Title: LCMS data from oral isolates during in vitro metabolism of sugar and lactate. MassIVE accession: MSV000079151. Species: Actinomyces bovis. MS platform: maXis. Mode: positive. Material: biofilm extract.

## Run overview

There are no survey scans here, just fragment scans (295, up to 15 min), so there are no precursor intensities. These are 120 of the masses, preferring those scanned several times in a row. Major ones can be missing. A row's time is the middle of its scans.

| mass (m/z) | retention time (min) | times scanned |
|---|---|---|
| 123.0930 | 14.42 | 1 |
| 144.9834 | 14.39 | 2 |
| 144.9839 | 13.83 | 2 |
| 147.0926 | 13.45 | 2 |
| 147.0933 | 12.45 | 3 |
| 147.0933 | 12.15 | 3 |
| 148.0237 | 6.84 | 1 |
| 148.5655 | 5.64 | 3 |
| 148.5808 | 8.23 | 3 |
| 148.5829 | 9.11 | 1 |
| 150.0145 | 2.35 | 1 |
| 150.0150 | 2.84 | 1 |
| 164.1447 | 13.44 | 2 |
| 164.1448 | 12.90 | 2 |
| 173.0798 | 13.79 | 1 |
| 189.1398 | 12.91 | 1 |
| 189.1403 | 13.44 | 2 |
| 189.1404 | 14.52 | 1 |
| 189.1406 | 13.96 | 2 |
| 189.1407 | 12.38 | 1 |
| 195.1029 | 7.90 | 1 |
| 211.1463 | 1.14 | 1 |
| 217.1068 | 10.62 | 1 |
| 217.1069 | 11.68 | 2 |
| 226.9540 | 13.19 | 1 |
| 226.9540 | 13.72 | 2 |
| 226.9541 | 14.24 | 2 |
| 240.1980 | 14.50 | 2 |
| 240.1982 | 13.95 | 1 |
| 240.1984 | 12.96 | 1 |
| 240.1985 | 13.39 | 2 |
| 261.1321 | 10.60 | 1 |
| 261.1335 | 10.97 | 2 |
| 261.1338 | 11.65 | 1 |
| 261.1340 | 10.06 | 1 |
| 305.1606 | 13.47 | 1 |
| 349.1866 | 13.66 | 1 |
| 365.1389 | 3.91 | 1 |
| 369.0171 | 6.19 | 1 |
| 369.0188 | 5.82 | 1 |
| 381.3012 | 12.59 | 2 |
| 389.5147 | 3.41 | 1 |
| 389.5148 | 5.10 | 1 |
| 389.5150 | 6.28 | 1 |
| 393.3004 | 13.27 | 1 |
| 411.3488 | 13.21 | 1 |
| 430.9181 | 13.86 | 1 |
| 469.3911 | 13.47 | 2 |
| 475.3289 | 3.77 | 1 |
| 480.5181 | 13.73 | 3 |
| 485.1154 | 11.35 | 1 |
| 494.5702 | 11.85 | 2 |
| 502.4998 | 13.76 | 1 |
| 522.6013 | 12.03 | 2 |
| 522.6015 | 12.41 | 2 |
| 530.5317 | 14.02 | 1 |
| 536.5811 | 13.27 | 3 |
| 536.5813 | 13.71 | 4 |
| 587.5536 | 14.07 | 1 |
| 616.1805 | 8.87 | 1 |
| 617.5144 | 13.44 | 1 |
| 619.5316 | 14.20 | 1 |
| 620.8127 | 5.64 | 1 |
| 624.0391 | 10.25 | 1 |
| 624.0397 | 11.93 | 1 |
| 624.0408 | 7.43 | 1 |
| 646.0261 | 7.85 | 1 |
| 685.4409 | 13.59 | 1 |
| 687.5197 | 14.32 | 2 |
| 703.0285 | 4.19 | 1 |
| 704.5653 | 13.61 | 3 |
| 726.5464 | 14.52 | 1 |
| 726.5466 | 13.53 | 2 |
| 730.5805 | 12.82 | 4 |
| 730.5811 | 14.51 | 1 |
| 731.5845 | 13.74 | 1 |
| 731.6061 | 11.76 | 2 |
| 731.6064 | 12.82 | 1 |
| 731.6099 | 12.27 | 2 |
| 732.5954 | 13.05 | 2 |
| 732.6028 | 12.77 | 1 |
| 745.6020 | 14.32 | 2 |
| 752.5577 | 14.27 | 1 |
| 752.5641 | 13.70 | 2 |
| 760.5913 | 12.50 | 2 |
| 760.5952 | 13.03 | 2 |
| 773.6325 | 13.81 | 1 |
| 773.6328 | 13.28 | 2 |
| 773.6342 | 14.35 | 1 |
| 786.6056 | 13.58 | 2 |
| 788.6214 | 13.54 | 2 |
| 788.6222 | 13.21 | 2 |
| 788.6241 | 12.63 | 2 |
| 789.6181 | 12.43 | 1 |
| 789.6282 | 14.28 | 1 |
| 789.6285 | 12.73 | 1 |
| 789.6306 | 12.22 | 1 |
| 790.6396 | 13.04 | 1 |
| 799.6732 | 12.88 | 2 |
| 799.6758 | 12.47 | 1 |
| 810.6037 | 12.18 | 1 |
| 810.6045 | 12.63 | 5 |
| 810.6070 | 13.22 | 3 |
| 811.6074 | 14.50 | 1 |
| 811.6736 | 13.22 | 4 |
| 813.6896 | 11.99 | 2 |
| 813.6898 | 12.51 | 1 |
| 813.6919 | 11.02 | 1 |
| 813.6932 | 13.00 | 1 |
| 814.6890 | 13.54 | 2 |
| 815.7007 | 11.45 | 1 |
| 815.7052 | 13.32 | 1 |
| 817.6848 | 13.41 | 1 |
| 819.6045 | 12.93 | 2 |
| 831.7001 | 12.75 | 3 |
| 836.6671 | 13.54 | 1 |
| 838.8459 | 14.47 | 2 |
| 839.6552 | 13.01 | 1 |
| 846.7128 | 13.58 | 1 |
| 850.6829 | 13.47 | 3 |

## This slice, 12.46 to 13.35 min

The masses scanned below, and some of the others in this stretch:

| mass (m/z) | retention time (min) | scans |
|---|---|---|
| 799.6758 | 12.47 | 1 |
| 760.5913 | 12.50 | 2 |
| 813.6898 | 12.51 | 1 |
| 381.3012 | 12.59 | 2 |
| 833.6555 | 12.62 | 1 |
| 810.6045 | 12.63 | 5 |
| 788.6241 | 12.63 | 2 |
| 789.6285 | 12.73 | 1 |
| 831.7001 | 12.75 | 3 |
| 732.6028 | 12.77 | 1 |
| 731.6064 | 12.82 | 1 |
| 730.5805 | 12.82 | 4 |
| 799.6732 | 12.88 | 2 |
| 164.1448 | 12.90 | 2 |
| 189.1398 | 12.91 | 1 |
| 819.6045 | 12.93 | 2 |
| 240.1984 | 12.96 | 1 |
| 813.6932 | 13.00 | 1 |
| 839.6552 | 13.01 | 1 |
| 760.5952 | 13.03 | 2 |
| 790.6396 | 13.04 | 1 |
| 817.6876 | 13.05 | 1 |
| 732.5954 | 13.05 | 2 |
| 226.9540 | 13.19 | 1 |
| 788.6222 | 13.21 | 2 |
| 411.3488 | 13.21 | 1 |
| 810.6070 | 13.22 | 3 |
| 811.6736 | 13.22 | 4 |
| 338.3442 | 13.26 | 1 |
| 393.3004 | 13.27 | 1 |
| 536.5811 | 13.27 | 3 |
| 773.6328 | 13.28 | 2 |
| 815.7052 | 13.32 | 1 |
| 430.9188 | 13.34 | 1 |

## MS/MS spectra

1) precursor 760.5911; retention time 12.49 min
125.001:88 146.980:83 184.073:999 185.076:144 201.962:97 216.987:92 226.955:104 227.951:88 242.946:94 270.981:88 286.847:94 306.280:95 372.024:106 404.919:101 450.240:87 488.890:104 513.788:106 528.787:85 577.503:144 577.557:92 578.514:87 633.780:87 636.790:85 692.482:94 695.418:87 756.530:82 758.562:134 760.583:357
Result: Likely the lipid PC 34:1 (C42H82NO8P, [M+H]+).
Peak assignments: m/z 125.001 C2H6O4P+ | m/z 216.987 C7H6O6P+ | m/z 306.280 C20H36NO+ | m/z 577.557 C38H73O3+ | m/z 578.514 C36H68NO4+ | m/z 760.583 precursor

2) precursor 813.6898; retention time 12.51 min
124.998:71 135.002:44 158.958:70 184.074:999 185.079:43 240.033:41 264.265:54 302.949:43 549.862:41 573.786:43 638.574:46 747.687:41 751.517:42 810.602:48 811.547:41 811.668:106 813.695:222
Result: Likely the lipid SM 42:2;O2 (C47H93N2O6P, [M+H]+).
Peak assignments: m/z 158.958 C3N2O4P+

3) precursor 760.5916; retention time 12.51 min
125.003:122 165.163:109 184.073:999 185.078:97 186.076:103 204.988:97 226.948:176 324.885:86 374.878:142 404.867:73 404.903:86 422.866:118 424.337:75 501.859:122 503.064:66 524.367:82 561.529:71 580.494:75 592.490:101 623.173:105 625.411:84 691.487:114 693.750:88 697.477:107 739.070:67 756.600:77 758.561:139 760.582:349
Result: Fragments are those of a phosphatidylcholine. Mass fits PC 34:1, C42H82NO8P, as [M+H]+.
Peak assignments: m/z 165.163 C12H21+ | m/z 204.988 C6H6O6P+ | m/z 524.367 C26H55NO7P+ | m/z 592.490 C36H66NO5+ | m/z 760.582 precursor

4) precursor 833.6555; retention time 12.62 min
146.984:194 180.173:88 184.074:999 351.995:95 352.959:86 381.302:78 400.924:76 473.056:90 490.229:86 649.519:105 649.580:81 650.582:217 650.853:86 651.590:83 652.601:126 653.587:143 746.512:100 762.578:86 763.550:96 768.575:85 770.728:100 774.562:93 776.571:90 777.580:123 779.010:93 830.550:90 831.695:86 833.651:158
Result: Best ion formula, uncertain: C49H90N2O6P+.
Peak assignments: m/z 146.984 C4H4O4P+ | m/z 180.173 C12H22N+ | m/z 652.601 C44H78NO2+ | m/z 762.578 C45H81NO6P+ (loss of C4H9N) | m/z 777.580 C45H82N2O6P+ (loss of C4H8) | m/z 833.651 precursor

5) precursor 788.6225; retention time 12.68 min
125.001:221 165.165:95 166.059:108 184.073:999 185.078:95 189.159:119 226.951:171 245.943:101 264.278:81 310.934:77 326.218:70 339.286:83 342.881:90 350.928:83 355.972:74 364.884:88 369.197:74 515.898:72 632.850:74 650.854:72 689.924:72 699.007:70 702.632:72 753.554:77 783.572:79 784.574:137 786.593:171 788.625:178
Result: phosphatidylcholine; PC 36:1; C44H86NO8P; [M+H]+.
Peak assignments: m/z 125.001 C2H6O4P+ | m/z 165.165 C12H21+ | m/z 339.286 C21H39O3+

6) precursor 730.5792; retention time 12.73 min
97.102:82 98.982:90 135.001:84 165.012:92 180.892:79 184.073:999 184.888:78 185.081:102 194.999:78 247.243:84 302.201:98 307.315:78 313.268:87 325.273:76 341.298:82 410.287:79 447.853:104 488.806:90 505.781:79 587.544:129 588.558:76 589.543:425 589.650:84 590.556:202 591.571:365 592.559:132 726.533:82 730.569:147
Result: Best ion formula, uncertain: C41H81NO7P+.
Peak assignments: m/z 97.102 C7H13+ | m/z 98.982 H4O4P+ | m/z 184.073 C5H15NO4P+ | m/z 185.081 C9H13O4+ | m/z 247.243 C18H31+ | m/z 325.273 C20H37O3+ | m/z 591.571 C39H75O3+ | m/z 730.569 precursor

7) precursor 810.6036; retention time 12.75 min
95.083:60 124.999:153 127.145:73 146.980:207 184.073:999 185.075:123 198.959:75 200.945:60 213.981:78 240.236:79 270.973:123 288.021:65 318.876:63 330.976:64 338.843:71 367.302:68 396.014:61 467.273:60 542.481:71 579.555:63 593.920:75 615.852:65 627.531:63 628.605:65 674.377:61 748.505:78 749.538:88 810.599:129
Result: Appears at about the same time as scan 5, and together they fit one molecule, C44H86NO8P, as [M+H]+ there and [M+Na]+ here. Going by this scan only: Likely the lipid PC 38:4 (C46H84NO8P, [M+H]+).
Peak assignments: m/z 124.999 C2H6O4P+ | m/z 184.073 C5H15NO4P+ | m/z 367.302 C26H39O+ | m/z 467.273 C22H44O8P+ | m/z 579.555 C41H71O+ | m/z 628.605 C42H78NO2+ | m/z 749.538 C44H78O7P+ (loss of C2H7NO) | m/z 810.599 precursor

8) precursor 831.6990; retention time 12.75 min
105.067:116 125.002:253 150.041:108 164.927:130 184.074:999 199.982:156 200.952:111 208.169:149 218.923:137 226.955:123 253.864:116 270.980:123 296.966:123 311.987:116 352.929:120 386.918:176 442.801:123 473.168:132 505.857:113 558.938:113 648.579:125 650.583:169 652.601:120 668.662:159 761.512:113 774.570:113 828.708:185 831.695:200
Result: Best ion formula, uncertain: C47H96N2O7P+.

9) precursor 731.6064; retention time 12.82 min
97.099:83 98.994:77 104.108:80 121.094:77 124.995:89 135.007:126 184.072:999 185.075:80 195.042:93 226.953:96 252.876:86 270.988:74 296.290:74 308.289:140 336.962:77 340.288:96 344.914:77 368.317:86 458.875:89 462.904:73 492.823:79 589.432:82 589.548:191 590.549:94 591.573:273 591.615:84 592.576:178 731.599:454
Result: sphingomyelin; SM 36:1;O2; C41H83N2O6P; [M+H]+.
Peak assignments: m/z 104.108 C5H14NO+ | m/z 184.072 C5H15NO4P+ | m/z 368.317 C22H42NO3+ | m/z 589.432 C31H62N2O6P+ | m/z 591.615 C39H79N2O+ | m/z 731.599 precursor

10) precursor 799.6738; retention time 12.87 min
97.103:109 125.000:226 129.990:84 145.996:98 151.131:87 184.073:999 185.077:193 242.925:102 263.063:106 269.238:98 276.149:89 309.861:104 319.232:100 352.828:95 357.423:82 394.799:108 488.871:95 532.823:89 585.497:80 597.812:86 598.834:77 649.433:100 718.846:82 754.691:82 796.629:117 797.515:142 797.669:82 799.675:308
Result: SM 41:2;O2, C46H91N2O6P, [M+H]+; sphingomyelin by its class-specific fragments.
Peak assignments: m/z 97.103 C7H13+ | m/z 125.000 C2H6O4P+ | m/z 585.497 C35H70O4P+ | m/z 799.675 precursor

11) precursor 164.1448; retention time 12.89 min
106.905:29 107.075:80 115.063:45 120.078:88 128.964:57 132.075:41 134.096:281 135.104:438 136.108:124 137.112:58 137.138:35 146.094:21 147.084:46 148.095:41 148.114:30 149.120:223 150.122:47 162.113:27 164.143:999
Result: Likely formula C11H17N ([M+H]+, ion C11H18N+). This scan alone may not settle the call.
Peak assignments: m/z 134.096 C9H12N+ (loss of C2H6) | m/z 164.143 precursor

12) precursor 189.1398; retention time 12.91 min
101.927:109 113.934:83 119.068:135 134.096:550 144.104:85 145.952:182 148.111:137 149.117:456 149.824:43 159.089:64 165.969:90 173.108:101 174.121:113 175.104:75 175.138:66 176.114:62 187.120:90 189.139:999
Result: Best ion formula, uncertain: C12H17N2+.

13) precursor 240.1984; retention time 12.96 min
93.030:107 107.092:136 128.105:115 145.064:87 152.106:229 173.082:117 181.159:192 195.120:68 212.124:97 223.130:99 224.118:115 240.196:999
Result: Best ion formula, uncertain: C14H26NO2+. This scan alone may not settle the call.

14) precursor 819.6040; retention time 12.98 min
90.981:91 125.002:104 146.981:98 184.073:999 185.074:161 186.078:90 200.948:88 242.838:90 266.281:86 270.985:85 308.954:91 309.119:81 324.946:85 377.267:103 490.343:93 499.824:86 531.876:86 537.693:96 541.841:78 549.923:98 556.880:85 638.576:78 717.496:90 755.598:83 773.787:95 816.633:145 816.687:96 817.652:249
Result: Best ion formula, uncertain: C47H84N2O7P+.
Peak assignments: m/z 266.281 C18H36N+ | m/z 309.119 C11H22N2O6P+ | m/z 490.343 C29H49NO3P+ | m/z 717.496 C41H70N2O6P+

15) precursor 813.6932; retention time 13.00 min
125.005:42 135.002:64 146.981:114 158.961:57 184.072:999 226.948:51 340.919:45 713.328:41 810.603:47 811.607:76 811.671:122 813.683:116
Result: Likely the lipid SM 42:2;O2 (C47H93N2O6P, [M+H]+).
Peak assignments: m/z 184.072 C5H15NO4P+ | m/z 813.683 precursor

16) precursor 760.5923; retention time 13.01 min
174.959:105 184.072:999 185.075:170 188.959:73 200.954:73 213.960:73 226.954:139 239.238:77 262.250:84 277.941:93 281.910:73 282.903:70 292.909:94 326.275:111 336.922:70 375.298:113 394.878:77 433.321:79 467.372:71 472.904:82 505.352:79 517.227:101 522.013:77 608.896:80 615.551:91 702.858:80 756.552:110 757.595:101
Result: Level 3: PC 34:1 | C42H82NO8P | [M+H]+.
Peak assignments: m/z 184.072 C5H15NO4P+ | m/z 239.238 C16H31O+ | m/z 262.250 C18H32N+ | m/z 467.372 C28H51O5+

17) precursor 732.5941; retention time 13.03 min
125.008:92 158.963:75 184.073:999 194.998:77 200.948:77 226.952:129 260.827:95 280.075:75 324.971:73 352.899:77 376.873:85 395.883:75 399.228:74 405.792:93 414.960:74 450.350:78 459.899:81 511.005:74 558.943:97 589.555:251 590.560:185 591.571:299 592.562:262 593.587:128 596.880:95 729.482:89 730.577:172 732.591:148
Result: Best ion formula, uncertain: C41H83NO7P+.
Peak assignments: m/z 589.555 C39H73O3+ | m/z 590.560 C35H77NO3P+ | m/z 591.571 C39H75O3+ | m/z 593.587 C39H77O3+ | m/z 732.591 precursor

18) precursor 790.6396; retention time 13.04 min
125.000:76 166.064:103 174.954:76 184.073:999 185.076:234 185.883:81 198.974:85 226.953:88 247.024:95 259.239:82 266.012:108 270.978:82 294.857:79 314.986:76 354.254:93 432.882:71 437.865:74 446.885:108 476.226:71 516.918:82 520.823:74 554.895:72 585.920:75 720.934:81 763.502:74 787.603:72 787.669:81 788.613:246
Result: Lipid: PC 36:0 (C44H88NO8P, [M+H]+).
Peak assignments: m/z 125.000 C2H6O4P+ | m/z 259.239 C19H31+

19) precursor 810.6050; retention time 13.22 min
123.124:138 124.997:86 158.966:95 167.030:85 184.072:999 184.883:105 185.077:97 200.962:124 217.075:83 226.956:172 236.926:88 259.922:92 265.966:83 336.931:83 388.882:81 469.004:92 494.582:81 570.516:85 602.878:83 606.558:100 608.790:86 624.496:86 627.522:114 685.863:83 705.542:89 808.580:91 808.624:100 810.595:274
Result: Fragments are those of a phosphatidylcholine. Mass fits PC 38:4, C46H84NO8P, as [M+H]+.
Peak assignments: m/z 184.072 C5H15NO4P+ | m/z 624.496 C33H71NO7P+ | m/z 810.595 precursor

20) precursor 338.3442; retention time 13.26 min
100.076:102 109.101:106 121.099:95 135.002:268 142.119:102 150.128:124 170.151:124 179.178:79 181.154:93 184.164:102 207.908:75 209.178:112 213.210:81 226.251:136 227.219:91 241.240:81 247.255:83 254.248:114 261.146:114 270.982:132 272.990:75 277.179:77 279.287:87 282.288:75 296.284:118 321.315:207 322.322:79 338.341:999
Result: Ion formula C22H44NO+; adduct and structure open. This scan alone may not settle the call.

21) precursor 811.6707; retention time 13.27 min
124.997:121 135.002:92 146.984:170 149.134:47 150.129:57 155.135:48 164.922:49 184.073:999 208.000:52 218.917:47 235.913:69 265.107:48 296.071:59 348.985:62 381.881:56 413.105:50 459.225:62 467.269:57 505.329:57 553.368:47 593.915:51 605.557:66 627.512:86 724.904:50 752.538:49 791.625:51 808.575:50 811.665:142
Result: Likely the lipid SM 42:3;O2 (C47H91N2O6P, [M+H]+).
Peak assignments: m/z 124.997 C4HN2O3+ | m/z 146.984 C4H4O4P+ | m/z 149.134 C11H17+ | m/z 150.129 C10H16N+ | m/z 184.073 C5H15NO4P+ | m/z 208.000 C5H7NO6P+ | m/z 627.512 C37H72O5P+

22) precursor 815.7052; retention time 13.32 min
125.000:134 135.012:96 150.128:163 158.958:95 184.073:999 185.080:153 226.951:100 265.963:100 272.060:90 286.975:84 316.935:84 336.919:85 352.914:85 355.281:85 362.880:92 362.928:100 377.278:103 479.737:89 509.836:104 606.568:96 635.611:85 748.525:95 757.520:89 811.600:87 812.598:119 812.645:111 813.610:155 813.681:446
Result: Level 3: SM 42:1;O2 | C47H95N2O6P | [M+H]+.
Peak assignments: m/z 150.128 C10H16N+

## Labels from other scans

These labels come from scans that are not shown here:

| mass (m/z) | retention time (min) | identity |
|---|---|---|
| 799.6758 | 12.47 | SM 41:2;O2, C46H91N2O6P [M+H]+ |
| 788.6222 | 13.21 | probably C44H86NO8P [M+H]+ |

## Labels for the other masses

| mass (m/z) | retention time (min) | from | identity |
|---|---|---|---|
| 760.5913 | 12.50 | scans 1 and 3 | likely PC 34:1, C42H82NO8P [M+H]+ |
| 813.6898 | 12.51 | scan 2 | likely SM 42:2;O2, C47H93N2O6P [M+H]+ |
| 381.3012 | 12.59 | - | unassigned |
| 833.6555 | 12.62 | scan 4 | tentatively C49H90N2O6P+ |
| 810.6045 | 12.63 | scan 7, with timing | likely PC 38:4, C46H84NO8P [M+H]+, though it may just be [M+Na]+ of the molecule that gives 788.6241 (PC 36:1) |
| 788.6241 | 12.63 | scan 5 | PC 36:1, C44H86NO8P [M+H]+ |
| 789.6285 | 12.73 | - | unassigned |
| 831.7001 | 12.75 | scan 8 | tentatively C47H96N2O7P+ |
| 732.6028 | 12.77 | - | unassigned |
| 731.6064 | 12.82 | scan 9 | SM 36:1;O2, C41H83N2O6P [M+H]+ |
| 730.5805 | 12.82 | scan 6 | tentatively C41H81NO7P+ |
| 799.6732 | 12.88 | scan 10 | SM 41:2;O2, C46H91N2O6P [M+H]+ |
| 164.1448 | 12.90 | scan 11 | probably C11H17N [M+H]+ |
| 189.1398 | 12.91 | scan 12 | tentatively C12H17N2+ |
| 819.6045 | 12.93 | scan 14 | tentatively C47H84N2O7P+ |
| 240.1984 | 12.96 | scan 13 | tentatively C14H26NO2+ |
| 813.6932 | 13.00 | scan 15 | likely SM 42:2;O2, C47H93N2O6P [M+H]+ |
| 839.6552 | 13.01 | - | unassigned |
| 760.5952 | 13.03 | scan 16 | PC 34:1, C42H82NO8P [M+H]+ |
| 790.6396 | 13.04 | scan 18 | PC 36:0, C44H88NO8P [M+H]+ |
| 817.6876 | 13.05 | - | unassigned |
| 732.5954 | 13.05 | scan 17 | tentatively C41H83NO7P+ |
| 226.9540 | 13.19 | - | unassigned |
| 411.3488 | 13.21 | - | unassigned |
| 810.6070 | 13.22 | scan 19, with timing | PC 38:4, C46H84NO8P [M+H]+, though it may just be [M+Na]+ of the molecule that gives 788.6222 (C44H86NO8P) |
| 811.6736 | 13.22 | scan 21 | likely SM 42:3;O2, C47H91N2O6P [M+H]+ |
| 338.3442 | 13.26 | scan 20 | probably C22H44NO+ |
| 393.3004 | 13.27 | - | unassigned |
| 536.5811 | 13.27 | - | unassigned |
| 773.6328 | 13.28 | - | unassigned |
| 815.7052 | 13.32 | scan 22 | SM 42:1;O2, C47H95N2O6P [M+H]+ |
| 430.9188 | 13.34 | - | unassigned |